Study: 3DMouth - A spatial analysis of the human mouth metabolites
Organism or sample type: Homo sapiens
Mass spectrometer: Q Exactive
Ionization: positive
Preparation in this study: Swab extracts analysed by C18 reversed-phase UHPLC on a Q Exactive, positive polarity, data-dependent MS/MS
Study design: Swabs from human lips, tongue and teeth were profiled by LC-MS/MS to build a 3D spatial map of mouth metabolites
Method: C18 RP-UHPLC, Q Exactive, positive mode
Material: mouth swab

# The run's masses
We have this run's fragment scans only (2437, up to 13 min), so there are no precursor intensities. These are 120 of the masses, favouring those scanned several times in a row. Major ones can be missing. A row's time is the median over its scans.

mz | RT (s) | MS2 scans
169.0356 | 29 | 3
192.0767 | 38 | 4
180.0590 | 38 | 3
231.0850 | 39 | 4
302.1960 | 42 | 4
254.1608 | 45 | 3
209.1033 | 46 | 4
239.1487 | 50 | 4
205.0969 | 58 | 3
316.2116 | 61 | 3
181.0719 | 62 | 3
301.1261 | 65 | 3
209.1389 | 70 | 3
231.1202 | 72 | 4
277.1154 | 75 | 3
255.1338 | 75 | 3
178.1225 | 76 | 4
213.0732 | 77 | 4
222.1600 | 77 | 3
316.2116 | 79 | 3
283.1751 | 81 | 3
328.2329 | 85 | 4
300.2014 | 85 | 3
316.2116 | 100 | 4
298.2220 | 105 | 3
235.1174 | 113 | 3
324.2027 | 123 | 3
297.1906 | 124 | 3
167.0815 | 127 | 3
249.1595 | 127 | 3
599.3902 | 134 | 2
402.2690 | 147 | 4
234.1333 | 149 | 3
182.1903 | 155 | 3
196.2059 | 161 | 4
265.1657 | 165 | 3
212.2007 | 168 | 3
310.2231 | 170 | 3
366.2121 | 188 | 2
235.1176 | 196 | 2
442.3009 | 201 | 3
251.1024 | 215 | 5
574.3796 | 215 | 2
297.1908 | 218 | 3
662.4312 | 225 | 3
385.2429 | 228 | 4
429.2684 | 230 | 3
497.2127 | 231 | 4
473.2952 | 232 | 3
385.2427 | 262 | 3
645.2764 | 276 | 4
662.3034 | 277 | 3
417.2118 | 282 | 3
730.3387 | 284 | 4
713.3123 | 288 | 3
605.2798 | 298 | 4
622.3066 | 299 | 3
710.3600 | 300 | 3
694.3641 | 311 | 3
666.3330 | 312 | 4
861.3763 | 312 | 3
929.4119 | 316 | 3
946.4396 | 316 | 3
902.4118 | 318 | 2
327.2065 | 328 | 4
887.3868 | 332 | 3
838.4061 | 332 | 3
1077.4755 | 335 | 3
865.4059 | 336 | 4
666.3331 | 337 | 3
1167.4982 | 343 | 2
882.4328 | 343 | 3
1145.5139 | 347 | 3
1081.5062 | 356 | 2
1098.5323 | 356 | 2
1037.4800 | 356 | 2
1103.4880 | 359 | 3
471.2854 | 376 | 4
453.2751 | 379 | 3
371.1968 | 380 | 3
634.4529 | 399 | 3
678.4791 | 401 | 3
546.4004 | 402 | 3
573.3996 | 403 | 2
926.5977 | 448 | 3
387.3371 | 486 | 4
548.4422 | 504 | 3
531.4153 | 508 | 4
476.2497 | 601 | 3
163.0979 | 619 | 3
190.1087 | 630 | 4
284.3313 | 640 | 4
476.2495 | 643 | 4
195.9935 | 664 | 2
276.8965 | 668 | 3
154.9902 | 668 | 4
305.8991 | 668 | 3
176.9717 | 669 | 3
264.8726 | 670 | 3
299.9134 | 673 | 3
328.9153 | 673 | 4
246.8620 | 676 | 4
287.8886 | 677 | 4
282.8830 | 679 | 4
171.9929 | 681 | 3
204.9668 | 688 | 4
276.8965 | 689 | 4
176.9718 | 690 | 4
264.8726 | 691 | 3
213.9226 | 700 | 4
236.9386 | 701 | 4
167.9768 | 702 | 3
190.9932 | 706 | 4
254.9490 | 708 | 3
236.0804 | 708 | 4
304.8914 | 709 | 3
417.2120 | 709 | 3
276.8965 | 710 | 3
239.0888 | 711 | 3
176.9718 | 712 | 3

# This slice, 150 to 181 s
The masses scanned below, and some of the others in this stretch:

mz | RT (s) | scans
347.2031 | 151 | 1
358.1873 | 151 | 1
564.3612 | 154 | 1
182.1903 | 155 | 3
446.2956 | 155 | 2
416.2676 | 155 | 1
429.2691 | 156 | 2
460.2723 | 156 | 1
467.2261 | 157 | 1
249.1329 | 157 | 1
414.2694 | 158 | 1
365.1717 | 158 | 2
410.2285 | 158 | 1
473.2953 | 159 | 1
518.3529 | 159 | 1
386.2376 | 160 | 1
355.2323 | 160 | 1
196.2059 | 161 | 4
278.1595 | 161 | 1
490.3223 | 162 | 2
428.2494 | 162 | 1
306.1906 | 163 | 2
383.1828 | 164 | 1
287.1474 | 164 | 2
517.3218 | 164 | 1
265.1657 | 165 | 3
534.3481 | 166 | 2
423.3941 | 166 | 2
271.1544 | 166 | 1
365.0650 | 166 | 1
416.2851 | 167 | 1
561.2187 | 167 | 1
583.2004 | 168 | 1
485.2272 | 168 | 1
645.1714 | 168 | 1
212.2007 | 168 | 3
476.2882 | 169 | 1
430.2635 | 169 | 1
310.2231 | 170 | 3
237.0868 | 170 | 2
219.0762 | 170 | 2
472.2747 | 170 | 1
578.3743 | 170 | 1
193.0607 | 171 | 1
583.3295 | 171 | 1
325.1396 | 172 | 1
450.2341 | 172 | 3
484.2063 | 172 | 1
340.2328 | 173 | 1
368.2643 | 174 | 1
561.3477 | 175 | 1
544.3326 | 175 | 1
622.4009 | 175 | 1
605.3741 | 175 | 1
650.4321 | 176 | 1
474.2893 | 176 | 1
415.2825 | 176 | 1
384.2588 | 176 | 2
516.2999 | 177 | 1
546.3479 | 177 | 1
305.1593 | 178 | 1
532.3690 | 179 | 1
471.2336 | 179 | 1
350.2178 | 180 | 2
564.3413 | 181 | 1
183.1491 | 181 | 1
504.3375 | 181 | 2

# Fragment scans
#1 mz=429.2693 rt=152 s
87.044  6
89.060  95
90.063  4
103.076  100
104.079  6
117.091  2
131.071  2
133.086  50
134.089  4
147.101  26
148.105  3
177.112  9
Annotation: Likely nonaethylene glycol monomethyl ether, COCCOCCOCCOCCOCCOCCOCCOCCOCCO (C19H40O10, [M+H]+).
Ranked candidates for C19H40O10 [M+H]+: nonaethylene glycol monomethyl ether, COCCOCCOCCOCCOCCOCCOCCOCCOCCO (76%); other (24%)
Peak formulas, by exact mass: 87.044 = C4H7O2+; 89.060 = C4H9O2+; 103.076 = C5H11O2+ (*CCOCCOC); 133.086 = C6H13O3+; 147.101 = C7H15O3+ (*CCOCCOCCOC); 177.112 = C8H17O4+

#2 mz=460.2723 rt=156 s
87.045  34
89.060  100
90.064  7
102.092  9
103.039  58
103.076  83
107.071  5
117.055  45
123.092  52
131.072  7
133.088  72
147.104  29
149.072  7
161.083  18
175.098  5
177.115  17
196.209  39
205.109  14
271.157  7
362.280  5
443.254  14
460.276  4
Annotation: Ion C19H42NO11+, likely [M+NH4]+ of C19H38O11; structure open.
Ranked candidates for C19H38O11 [M+NH4]+: O=C(O)CCOCCOCCOCCOCCOCCOCCOCCOCCO (11%); COC(=O)COCCOCCOCCOCCOCCOCCOCCOCCO (9%); other (80%)
Peak formulas, by exact mass: 87.045 = C4H7O2+; 89.060 = C4H9O2+; 103.039 = C4H7O3+; 103.076 = C5H11O2+; 107.071 = C4H11O3+; 117.055 = C5H9O3+; 131.072 = C6H11O3+; 133.088 = C6H13O3+; 147.104 = C7H15O3+; 161.083 = C7H13O4+; 175.098 = C8H15O4+; 205.109 = C9H17O5+; 443.254 = C19H39O11+ loss of NH3; 460.276 = precursor

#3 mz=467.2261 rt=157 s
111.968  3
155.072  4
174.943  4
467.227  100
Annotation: Comes out with scan 1, and together they fit one molecule, C19H40O10, as [M+H]+ there and [M+K]+ here. So this ion is probably C19H40KO10+.

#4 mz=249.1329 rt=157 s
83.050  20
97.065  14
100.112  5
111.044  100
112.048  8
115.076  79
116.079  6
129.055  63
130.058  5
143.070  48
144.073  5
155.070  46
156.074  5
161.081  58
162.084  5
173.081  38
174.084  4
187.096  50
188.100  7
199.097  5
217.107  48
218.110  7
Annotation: Ion C11H21O6+, likely [M+H]+ of C11H20O6; structure open.
Ranked candidates for C11H20O6 [M+H]+: 6-O-[2-(2-hydroxyethoxy)ethyl] 1-O-methyl hexanedioate, COC(=O)CCCCC(=O)OCCOCCO (in silico) (13%); O=C(O)CCCCCC(=O)OCCOCCO (in silico) (4%); other (83%)
Peak formulas, by exact mass: 83.050 = C5H7O+ loss of C6H14O5; 97.065 = C6H9O+ loss of C5H12O5; 111.044 = C6H7O2+; 115.076 = C6H11O2+ loss of C5H10O4; 129.055 = C6H9O3+ loss of C5H12O3; 143.070 = C7H11O3+ loss of C4H10O3; 161.081 = C7H13O4+ loss of C4H8O2; 187.096 = C9H15O4+ loss of C2H6O2; 199.097 = C10H15O4+

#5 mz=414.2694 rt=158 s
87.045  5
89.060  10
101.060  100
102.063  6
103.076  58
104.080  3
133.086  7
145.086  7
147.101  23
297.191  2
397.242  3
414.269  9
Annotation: Ion C18H40NO9+, likely [M+NH4]+ of C18H36O9; structure open.
Ranked candidates for C18H36O9 [M+NH4]+: CCOC(=O)CCOCCOCCOCCOCCOCCOCCOC (38%); COCCOCCOCCOCCOCCOCCOCCOCCC=O (15%); COCCOCCOCCOCCOCCOCCOCCCC(=O)OC (in silico) (4%); other (43%)
Peak formulas, by exact mass: 87.045 = C4H7O2+; 89.060 = C4H9O2+; 101.060 = C5H9O2+; 103.076 = C5H11O2+; 133.086 = C6H13O3+; 145.086 = C7H13O3+; 147.101 = C7H15O3+; 414.269 = precursor

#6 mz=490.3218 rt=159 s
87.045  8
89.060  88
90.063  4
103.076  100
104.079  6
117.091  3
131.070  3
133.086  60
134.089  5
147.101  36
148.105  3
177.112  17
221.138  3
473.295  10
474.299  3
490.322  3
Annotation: Likely COCCOCCOCCOCCOCCOCCOCCOCCOCCOCCO (C21H44O11, [M+NH4]+).
Ranked candidates for C21H44O11 [M+NH4]+: COCCOCCOCCOCCOCCOCCOCCOCCOCCOCCO (75%); other (25%)
Peak formulas, by exact mass: 87.045 = C4H7O2+; 89.060 = C4H9O2+; 103.076 = C5H11O2+ (*CCOCCOC); 133.086 = C6H13O3+; 147.101 = C7H15O3+ (*CCOCCOCCOC); 177.112 = C8H17O4+; 473.295 = C21H45O11+ loss of NH3; 490.322 = precursor

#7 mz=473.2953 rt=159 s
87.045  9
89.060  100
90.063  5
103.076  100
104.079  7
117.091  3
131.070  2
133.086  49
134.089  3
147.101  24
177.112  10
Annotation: Elutes with scan 6, and together they fit one molecule, C21H44O11, as [M+NH4]+ there and [M+H]+ here. That would make the ion C21H45O11+.
Peak formulas, by exact mass: 87.045 = C4H7O2+; 89.060 = C4H9O2+; 103.076 = C5H11O2+; 117.091 = C6H13O2+; 131.070 = C6H11O3+; 133.086 = C6H13O3+; 147.101 = C7H15O3+; 177.112 = C8H17O4+

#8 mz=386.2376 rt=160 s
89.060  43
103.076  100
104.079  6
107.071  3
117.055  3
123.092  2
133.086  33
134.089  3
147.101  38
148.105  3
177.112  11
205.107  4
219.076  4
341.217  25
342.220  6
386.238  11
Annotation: Ion C16H36NO9+, likely [M+NH4]+ of C16H32O9; structure open.
Ranked candidates for C16H32O9 [M+NH4]+: COCCOCCOCCOCCOCCOCCOCCOC=O (49%); COCCOCCOCCOCCOCCOCCOCCC(=O)O (17%); other (34%)
Peak formulas, by exact mass: 89.060 = C4H9O2+; 103.076 = C5H11O2+; 133.086 = C6H13O3+; 147.101 = C7H15O3+; 177.112 = C8H17O4+; 341.217 = C15H33O8+ loss of CH3NO; 386.238 = precursor

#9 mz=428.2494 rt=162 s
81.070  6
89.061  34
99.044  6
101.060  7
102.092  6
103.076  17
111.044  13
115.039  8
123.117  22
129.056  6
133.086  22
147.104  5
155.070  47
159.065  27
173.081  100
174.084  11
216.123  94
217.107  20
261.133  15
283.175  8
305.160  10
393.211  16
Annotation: Composition C18H38NO10+; not identified further.
Peak formulas, by exact mass: 81.070 = C6H9+; 89.061 = C4H9O2+; 99.044 = C5H7O2+; 101.060 = C5H9O2+; 103.076 = C5H11O2+; 111.044 = C6H7O2+; 115.039 = C5H7O3+; 123.117 = C9H15+; 129.056 = C6H9O3+; 133.086 = C6H13O3+; 147.104 = C7H15O3+; 159.065 = C7H11O4+; 216.123 = C10H18NO4+; 283.175 = C12H27O7+ loss of C6H11NO3; 393.211 = C18H33O9+ loss of H2O + NH3

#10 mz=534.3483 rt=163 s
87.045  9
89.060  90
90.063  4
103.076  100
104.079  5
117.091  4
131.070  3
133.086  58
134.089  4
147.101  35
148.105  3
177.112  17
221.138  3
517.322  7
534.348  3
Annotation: Likely COCCOCCOCCOCCOCCOCCOCCOCCOCCOCCOCCO (C23H48O12, [M+NH4]+).
Ranked candidates for C23H48O12 [M+NH4]+: COCCOCCOCCOCCOCCOCCOCCOCCOCCOCCOCCO (77%); other (23%)
Peak formulas, by exact mass: 87.045 = C4H7O2+; 89.060 = C4H9O2+; 103.076 = C5H11O2+ (*CCOCCOC); 117.091 = C6H13O2+; 133.086 = C6H13O3+; 147.101 = C7H15O3+ (*CCOCCOCCOC); 177.112 = C8H17O4+; 517.322 = C23H49O12+ loss of NH3; 534.348 = precursor

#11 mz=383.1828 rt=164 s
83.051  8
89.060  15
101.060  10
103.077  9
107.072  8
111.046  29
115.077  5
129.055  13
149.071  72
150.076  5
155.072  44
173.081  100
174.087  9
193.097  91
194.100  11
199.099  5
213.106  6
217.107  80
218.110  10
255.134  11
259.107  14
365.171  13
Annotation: Ion C18H27N2O7+, likely [M+H]+ of C18H26N2O7; structure open.
Peak formulas, by exact mass: 83.051 = C5H7O+; 89.060 = C4H9O2+; 101.060 = C5H9O2+; 103.077 = C5H11O2+; 107.072 = C4H11O3+; 111.046 = C6H7O2+; 115.077 = C6H11O2+; 129.055 = C6H9O3+; 149.071 = C8H9N2O+; 193.097 = C10H13N2O2+ loss of C8H14O5; 255.134 = C12H19N2O4+ loss of C6H8O3; 365.171 = C18H25N2O6+ loss of H2O

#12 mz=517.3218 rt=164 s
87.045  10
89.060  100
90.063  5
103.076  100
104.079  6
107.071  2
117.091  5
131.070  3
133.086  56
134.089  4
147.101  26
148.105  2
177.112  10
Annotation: Comes out with scan 10, and together they fit one molecule, C23H48O12, as [M+NH4]+ there and [M+H]+ here. So this ion is probably C23H49O12+.
Peak formulas, by exact mass: 87.045 = C4H7O2+; 89.060 = C4H9O2+; 103.076 = C5H11O2+; 117.091 = C6H13O2+; 133.086 = C6H13O3+; 147.101 = C7H15O3+; 177.112 = C8H17O4+

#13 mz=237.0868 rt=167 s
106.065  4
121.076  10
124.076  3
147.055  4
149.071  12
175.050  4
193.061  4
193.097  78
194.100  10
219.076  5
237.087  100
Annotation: Composition C11H13N2O4+; not identified further.
Peak formulas, by exact mass: 106.065 = C7H8N+ loss of C4H5NO4; 121.076 = C7H9N2+ loss of C4H4O4; 147.055 = C8H7N2O+ loss of C3H6O3; 149.071 = C8H9N2O+ loss of C3H4O3; 175.050 = C9H7N2O2+ loss of C2H6O2; 193.061 = C9H9N2O3+ loss of C2H4O; 193.097 = C10H13N2O2+ loss of CO2; 219.076 = C11H11N2O3+ loss of H2O; 237.087 = precursor

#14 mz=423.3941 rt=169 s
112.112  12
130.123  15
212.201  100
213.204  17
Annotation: Composition C26H51N2O2+; not identified further.
Peak formulas, by exact mass: 112.112 = C7H14N+; 130.123 = C7H16NO+; 212.201 = C13H26NO+

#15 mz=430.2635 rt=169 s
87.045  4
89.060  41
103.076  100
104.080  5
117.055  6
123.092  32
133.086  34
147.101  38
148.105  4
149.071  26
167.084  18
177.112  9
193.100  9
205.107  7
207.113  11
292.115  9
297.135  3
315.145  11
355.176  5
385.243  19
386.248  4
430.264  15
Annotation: Ion C18H40NO10+, likely [M+NH4]+ of C18H36O10; structure open.
Ranked candidates for C18H36O10 [M+NH4]+: COCCOCCOCCOCCOCCOCCOCCOCCOC=O (8%); COCCOCCOCCOCCOCCOCCOCCOCCC(=O)O (6%); other (86%)
Peak formulas, by exact mass: 87.045 = C4H7O2+; 89.060 = C4H9O2+; 103.076 = C5H11O2+; 117.055 = C5H9O3+; 133.086 = C6H13O3+; 147.101 = C7H15O3+; 177.112 = C8H17O4+; 193.100 = C15H13+; 205.107 = C9H17O5+; 385.243 = C17H37O9+ loss of CH3NO; 430.264 = precursor

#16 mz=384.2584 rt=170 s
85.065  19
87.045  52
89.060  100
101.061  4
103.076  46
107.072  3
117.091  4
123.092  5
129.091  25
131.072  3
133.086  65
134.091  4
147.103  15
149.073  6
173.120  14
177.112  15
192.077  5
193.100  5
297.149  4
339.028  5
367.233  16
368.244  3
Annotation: Ion C17H38NO8+, likely [M+NH4]+ of C17H34O8; structure open.
Ranked candidates for C17H34O8 [M+NH4]+: C=CCOCCOCCOCCOCCOCCOCCOCCO (25%); 1,4,7,10,13,16,19,22-octaoxacyclopentacosane, C1COCCOCCOCCOCCOCCOCCOCCOC1 (5%); other (70%)
Peak formulas, by exact mass: 85.065 = C5H9O+; 87.045 = C4H7O2+; 89.060 = C4H9O2+; 101.061 = C5H9O2+; 103.076 = C5H11O2+; 117.091 = C6H13O2+; 129.091 = C7H13O2+; 133.086 = C6H13O3+; 147.103 = C7H15O3+; 177.112 = C8H17O4+; 193.100 = C15H13+; 367.233 = C17H35O8+ loss of NH3

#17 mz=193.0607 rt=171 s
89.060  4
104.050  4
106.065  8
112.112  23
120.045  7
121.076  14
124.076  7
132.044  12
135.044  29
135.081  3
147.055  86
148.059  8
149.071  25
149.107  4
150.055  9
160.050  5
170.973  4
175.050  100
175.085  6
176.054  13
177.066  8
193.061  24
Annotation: Ion C9H9N2O3+, likely [M+H]+ of C9H8N2O3; structure open.
Peak formulas, by exact mass: 104.050 = C7H6N+ loss of C2H3NO3; 106.065 = C7H8N+ loss of C2HNO3; 120.045 = C7H6NO+ loss of C2H3NO2; 121.076 = C7H9N2+ loss of C2O3; 132.044 = C8H6NO+ loss of CH3NO2; 135.044 = C8H7O2+ loss of CH2N2O; 147.055 = C8H7N2O+ loss of CH2O2; 149.071 = C8H9N2O+ loss of CO2; 150.055 = C8H8NO2+ loss of HNCO; 175.050 = C9H7N2O2+ loss of H2O; 193.061 = precursor

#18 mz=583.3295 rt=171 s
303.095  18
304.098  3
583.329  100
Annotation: Tentatively COCCOCCOCCOCCOCCOCCOCCOCCOCCOCCOCCOCCO (C25H52O13, [M+Na]+). This ion alone may not settle the call.
Peak formulas, by exact mass: 303.095 = C9H19O11+; 583.329 = precursor

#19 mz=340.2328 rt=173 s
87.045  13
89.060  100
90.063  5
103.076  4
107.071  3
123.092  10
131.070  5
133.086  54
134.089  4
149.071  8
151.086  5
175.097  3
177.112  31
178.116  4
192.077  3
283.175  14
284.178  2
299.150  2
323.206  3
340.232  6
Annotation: Ion C15H34NO7+, likely [M+NH4]+ of C15H30O7; structure open.
Ranked candidates for C15H30O7 [M+NH4]+: C=C(C)OCCOCCOCCOCCOCCOCCO (17%); CC=COCCOCCOCCOCCOCCOCCO (9%); CC1(C)OCCOCCOCCOCCOCCOCCO1 (in silico) (5%); other (69%)
Peak formulas, by exact mass: 87.045 = C4H7O2+; 89.060 = C4H9O2+; 131.070 = C6H11O3+; 133.086 = C6H13O3+; 177.112 = C8H17O4+ loss of C7H17NO3; 283.175 = C12H27O7+ loss of C3H7N; 340.232 = precursor

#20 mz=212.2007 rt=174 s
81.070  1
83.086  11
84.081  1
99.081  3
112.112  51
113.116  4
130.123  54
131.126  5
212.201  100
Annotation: Ion C13H26NO+, likely [M+H]+ of C13H25NO; structure open.
Ranked candidates for C13H25NO [M+H]+: N-cyclohexyl-N-methylcyclohexanamine oxide, C[N+]([O-])(C1CCCCC1)C1CCCCC1 (in silico) (9%); 2-[cyclohexyl(methyl)amino]cyclohexan-1-ol, CN(C1CCCCC1)C1CCCCC1O (7%); other (84%)
Peak formulas, by exact mass: 83.086 = C6H11+ loss of C7H15NO; 99.081 = C6H11O+ loss of C7H15N; 112.112 = C7H14N+ loss of C6H12O; 130.123 = C7H16NO+ loss of C6H10; 212.201 = precursor

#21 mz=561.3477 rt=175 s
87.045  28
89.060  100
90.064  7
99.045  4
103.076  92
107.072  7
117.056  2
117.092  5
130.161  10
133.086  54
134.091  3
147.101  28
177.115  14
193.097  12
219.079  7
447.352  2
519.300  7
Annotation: Comes out with scan 18, and the two masses fit one molecule, C25H52O13, as [M+Na]+ there and [M+H]+ here. So this ion is probably C25H53O13+.
Peak formulas, by exact mass: 87.045 = C4H7O2+; 89.060 = C4H9O2+; 103.076 = C5H11O2+; 107.072 = C4H11O3+; 117.092 = C6H13O2+; 133.086 = C6H13O3+; 147.101 = C7H15O3+; 177.115 = C8H17O4+; 219.079 = C16H11O+; 519.300 = C22H47O13+ loss of C3H6

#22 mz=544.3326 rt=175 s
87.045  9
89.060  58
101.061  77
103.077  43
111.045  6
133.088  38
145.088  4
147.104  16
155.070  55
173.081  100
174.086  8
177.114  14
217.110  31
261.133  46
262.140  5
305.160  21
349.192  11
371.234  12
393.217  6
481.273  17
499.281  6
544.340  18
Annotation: Composition C24H50NO12+; not identified further.
Peak formulas, by exact mass: 87.045 = C4H7O2+; 89.060 = C4H9O2+; 101.061 = C5H9O2+; 103.077 = C5H11O2+; 111.045 = C6H7O2+; 133.088 = C6H13O3+; 145.088 = C7H13O3+; 147.104 = C7H15O3+; 177.114 = C8H17O4+; 261.133 = C12H21O6+; 499.281 = C22H43O12+ loss of C2H7N; 544.340 = precursor

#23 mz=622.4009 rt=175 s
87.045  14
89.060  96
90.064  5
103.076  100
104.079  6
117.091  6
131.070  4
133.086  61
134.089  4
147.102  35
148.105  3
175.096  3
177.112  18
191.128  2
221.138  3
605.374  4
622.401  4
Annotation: Tentatively COCCOCCOCCOCCOCCOCCOCCOCCOCCOCCOCCOCCOCCO (C27H56O14, [M+NH4]+).
Ranked candidates for C27H56O14 [M+NH4]+: COCCOCCOCCOCCOCCOCCOCCOCCOCCOCCOCCOCCOCCO (65%); other (35%)
Peak formulas, by exact mass: 87.045 = C4H7O2+; 89.060 = C4H9O2+; 103.076 = C5H11O2+; 117.091 = C6H13O2+; 131.070 = C6H11O3+; 133.086 = C6H13O3+; 147.102 = C7H15O3+; 177.112 = C8H17O4+; 605.374 = C27H57O14+ loss of NH3; 622.401 = precursor

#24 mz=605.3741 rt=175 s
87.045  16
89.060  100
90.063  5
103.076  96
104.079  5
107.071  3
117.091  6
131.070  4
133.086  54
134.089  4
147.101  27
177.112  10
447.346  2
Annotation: Appears at about the same time as scan 23, and together they fit one molecule, C27H56O14, as [M+NH4]+ there and [M+H]+ here. The ion is then C27H57O14+.
Peak formulas, by exact mass: 87.045 = C4H7O2+; 89.060 = C4H9O2+; 103.076 = C5H11O2+; 117.091 = C6H13O2+; 131.070 = C6H11O3+; 133.086 = C6H13O3+; 147.101 = C7H15O3+; 177.112 = C8H17O4+

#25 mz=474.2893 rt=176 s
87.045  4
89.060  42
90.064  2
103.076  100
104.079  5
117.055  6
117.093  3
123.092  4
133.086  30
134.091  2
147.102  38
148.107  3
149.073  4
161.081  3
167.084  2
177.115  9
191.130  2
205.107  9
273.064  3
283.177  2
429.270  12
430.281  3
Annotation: Ion C20H44NO11+, likely [M+NH4]+ of C20H40O11; structure open.
Ranked candidates for C20H40O11 [M+NH4]+: COCCOCCOCCOCCOCCOCCOCCOCCOCCOC=O (38%); COCCOCCOCCOCCOCCOCCOCCOCCOCCC(=O)O (30%); other (32%)
Peak formulas, by exact mass: 89.060 = C4H9O2+; 103.076 = C5H11O2+; 117.055 = C5H9O3+; 133.086 = C6H13O3+; 147.102 = C7H15O3+; 205.107 = C9H17O5+; 429.270 = C19H41O10+ loss of CH3NO

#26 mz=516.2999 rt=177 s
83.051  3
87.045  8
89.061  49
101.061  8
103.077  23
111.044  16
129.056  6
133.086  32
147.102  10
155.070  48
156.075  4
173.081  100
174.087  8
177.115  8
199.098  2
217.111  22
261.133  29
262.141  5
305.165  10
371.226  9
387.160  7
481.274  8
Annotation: Composition C22H46NO12+; not identified further.
Peak formulas, by exact mass: 87.045 = C4H7O2+; 89.061 = C4H9O2+; 101.061 = C5H9O2+; 103.077 = C5H11O2+; 111.044 = C6H7O2+; 129.056 = C6H9O3+; 133.086 = C6H13O3+; 147.102 = C7H15O3+; 261.133 = C12H21O6+; 371.226 = C16H35O9+ loss of C6H11NO3

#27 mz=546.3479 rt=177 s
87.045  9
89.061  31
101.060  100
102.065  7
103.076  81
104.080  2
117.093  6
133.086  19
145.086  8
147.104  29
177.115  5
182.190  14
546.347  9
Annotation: Ion C24H52NO12+, likely [M+NH4]+ of C24H48O12; structure open.
Peak formulas, by exact mass: 87.045 = C4H7O2+; 89.061 = C4H9O2+; 101.060 = C5H9O2+; 103.076 = C5H11O2+; 117.093 = C6H13O2+; 133.086 = C6H13O3+; 145.086 = C7H13O3+; 147.104 = C7H15O3+; 182.190 = C12H24N+; 546.347 = precursor

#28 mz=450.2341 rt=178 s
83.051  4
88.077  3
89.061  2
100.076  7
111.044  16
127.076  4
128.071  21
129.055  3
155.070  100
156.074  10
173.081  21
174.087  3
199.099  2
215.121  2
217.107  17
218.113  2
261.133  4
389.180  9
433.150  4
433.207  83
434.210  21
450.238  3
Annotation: Composition C20H36NO10+; not identified further. Likely class: Carboxylic acids and derivatives.
Peak formulas, by exact mass: 83.051 = C5H7O+; 111.044 = C6H7O2+; 261.133 = C12H21O6+ loss of C8H15NO4; 389.180 = C18H29O9+ loss of C2H7NO; 433.207 = C20H33O10+ loss of NH3; 450.238 = precursor

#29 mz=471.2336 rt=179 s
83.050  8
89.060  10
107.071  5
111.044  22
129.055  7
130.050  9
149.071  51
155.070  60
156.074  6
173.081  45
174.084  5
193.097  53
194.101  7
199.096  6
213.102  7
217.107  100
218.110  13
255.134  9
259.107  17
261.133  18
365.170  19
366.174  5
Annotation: Ion C22H35N2O9+, likely [M+H]+ of C22H34N2O9; structure open.
Peak formulas, by exact mass: 83.050 = C5H7O+; 89.060 = C4H9O2+; 107.071 = C4H11O3+; 111.044 = C6H7O2+; 129.055 = C6H9O3+; 130.050 = C5H8NO3+; 149.071 = C8H9N2O+; 193.097 = C10H13N2O2+; 199.096 = C10H15O4+; 213.102 = C13H13N2O+; 255.134 = C12H19N2O4+; 259.107 = C14H15N2O3+; 261.133 = C12H21O6+; 365.170 = C18H25N2O6+ loss of C4H10O3

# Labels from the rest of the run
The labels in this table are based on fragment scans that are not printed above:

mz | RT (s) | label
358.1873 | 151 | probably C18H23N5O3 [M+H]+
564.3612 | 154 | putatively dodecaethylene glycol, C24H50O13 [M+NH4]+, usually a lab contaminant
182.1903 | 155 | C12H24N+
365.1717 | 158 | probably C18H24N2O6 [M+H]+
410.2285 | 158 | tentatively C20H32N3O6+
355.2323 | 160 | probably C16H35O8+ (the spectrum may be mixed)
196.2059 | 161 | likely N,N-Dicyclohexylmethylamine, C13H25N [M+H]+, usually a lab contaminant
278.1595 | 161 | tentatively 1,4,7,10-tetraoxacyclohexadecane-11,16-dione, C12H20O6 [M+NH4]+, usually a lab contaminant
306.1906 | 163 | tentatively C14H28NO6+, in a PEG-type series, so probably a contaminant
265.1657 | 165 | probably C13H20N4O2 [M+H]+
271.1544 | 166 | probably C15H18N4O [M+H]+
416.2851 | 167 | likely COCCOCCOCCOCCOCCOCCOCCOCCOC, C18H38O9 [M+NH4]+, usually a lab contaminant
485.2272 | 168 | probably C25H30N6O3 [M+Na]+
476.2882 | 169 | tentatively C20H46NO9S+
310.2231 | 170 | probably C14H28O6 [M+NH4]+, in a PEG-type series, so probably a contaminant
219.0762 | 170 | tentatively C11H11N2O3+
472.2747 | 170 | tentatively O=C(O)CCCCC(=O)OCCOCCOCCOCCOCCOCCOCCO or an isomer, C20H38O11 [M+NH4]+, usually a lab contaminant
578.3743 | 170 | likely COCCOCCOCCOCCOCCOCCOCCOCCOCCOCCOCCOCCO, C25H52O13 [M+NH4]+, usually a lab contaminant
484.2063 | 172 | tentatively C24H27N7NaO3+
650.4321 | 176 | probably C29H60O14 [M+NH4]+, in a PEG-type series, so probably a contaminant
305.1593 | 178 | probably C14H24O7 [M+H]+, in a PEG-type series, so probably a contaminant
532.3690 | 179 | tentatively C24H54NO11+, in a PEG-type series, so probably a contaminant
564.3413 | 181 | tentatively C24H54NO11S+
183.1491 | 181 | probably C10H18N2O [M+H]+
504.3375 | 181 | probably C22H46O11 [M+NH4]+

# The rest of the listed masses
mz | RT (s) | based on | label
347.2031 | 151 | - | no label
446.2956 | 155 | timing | probably [M+NH4]+ of the molecule that gives 429.2691 (likely nonaethylene glycol monomethyl ether), usually a lab contaminant
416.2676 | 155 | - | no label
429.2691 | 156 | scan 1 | likely nonaethylene glycol monomethyl ether, C19H40O10 [M+H]+, usually a lab contaminant
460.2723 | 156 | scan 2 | probably C19H38O11 [M+NH4]+
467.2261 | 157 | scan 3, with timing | probably [M+K]+ of the molecule that gives 429.2691 (likely nonaethylene glycol monomethyl ether), usually a lab contaminant
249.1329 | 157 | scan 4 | probably C11H20O6 [M+H]+
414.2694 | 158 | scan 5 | probably C18H36O9 [M+NH4]+
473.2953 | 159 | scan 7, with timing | probably [M+H]+ of the molecule that gives 490.3223 (likely COCCOCCOCCOCCOCCOCCOCCOCCOCCOCCO), usually a lab contaminant
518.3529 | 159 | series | probably an ethoxylated polymer, in a series 44.026 Da apart in neutral mass
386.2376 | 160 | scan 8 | probably C16H32O9 [M+NH4]+, in a PEG-type series, so probably a contaminant
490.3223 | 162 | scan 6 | likely COCCOCCOCCOCCOCCOCCOCCOCCOCCOCCO, C21H44O11 [M+NH4]+, usually a lab contaminant
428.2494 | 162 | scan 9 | C18H38NO10+
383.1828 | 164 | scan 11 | probably C18H26N2O7 [M+H]+
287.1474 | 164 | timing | probably [M+Na]+ of the molecule that gives 265.1657 (C13H20N4O2)
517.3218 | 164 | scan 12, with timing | probably [M+H]+ of the molecule that gives 534.3481 (likely COCCOCCOCCOCCOCCOCCOCCOCCOCCOCCOCCO), usually a lab contaminant
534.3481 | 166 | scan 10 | likely COCCOCCOCCOCCOCCOCCOCCOCCOCCOCCOCCO, C23H48O12 [M+NH4]+, usually a lab contaminant
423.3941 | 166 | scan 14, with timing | probably [2M+H]+ of the molecule that gives 212.2007 (C13H25NO)
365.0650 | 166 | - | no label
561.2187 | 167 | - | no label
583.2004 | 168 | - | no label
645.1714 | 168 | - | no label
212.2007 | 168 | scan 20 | probably C13H25NO [M+H]+
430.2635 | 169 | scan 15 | probably C18H36O10 [M+NH4]+, in a PEG-type series, so probably a contaminant
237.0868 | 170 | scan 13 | C11H13N2O4+
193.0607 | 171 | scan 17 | probably C9H8N2O3 [M+H]+
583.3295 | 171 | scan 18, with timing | probably [M+Na]+ of the molecule that gives 578.3743 (likely COCCOCCOCCOCCOCCOCCOCCOCCOCCOCCOCCOCCO), usually a lab contaminant
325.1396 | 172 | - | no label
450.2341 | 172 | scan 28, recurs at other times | C20H36NO10+ (perhaps background, or a peak's tail)
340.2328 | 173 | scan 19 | probably C15H30O7 [M+NH4]+, in a PEG-type series, so probably a contaminant
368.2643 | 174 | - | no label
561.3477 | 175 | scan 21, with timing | probably [M+H]+ of the molecule that gives 578.3743 (likely COCCOCCOCCOCCOCCOCCOCCOCCOCCOCCOCCOCCO), usually a lab contaminant
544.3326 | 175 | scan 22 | C24H50NO12+
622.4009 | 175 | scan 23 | tentatively COCCOCCOCCOCCOCCOCCOCCOCCOCCOCCOCCOCCOCCO, C27H56O14 [M+NH4]+, usually a lab contaminant
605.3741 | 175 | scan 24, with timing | probably [M+H]+ of the molecule that gives 622.4009 (tentatively COCCOCCOCCOCCOCCOCCOCCOCCOCCOCCOCCOCCOCCO), usually a lab contaminant
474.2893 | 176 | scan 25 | probably C20H40O11 [M+NH4]+, in a PEG-type series, so probably a contaminant
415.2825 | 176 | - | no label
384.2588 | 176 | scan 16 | probably C17H34O8 [M+NH4]+, in a PEG-type series, so probably a contaminant
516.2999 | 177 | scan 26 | C22H46NO12+
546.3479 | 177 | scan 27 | probably C24H48O12 [M+NH4]+
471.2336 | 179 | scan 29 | probably C22H34N2O9 [M+H]+
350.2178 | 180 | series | probably an ethoxylated polymer, in a series 44.026 Da apart in neutral mass

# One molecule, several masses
- At 156 s, 3 masses probably come from one molecule, likely nonaethylene glycol monomethyl ether (C19H40O10), usually a lab contaminant: 429.2691 [M+H]+, 446.2956 [M+NH4]+ and 467.2261 [M+K]+.
- At 162 s, 2 masses probably come from one molecule, likely COCCOCCOCCOCCOCCOCCOCCOCCOCCOCCO (C21H44O11), usually a lab contaminant: 490.3223 [M+NH4]+ and 473.2953 [M+H]+.
- At 165 s, 2 masses probably come from one molecule, C13H20N4O2: 265.1657 [M+H]+ and 287.1474 [M+Na]+.
- At 166 s, 2 masses probably come from one molecule, likely COCCOCCOCCOCCOCCOCCOCCOCCOCCOCCOCCO (C23H48O12), usually a lab contaminant: 534.3481 [M+NH4]+ and 517.3218 [M+H]+.
- At 168 s, 2 masses probably come from one molecule, C13H25NO: 212.2007 [M+H]+ and 423.3941 [2M+H]+.
- At 170 s, 3 masses probably come from one molecule, likely COCCOCCOCCOCCOCCOCCOCCOCCOCCOCCOCCOCCO (C25H52O13), usually a lab contaminant: 578.3743 [M+NH4]+, 561.3477 [M+H]+ and 583.3295 [M+Na]+.
- At 175 s, 2 masses probably come from one molecule, tentatively COCCOCCOCCOCCOCCOCCOCCOCCOCCOCCOCCOCCOCCO (C27H56O14), usually a lab contaminant: 622.4009 [M+NH4]+ and 605.3741 [M+H]+.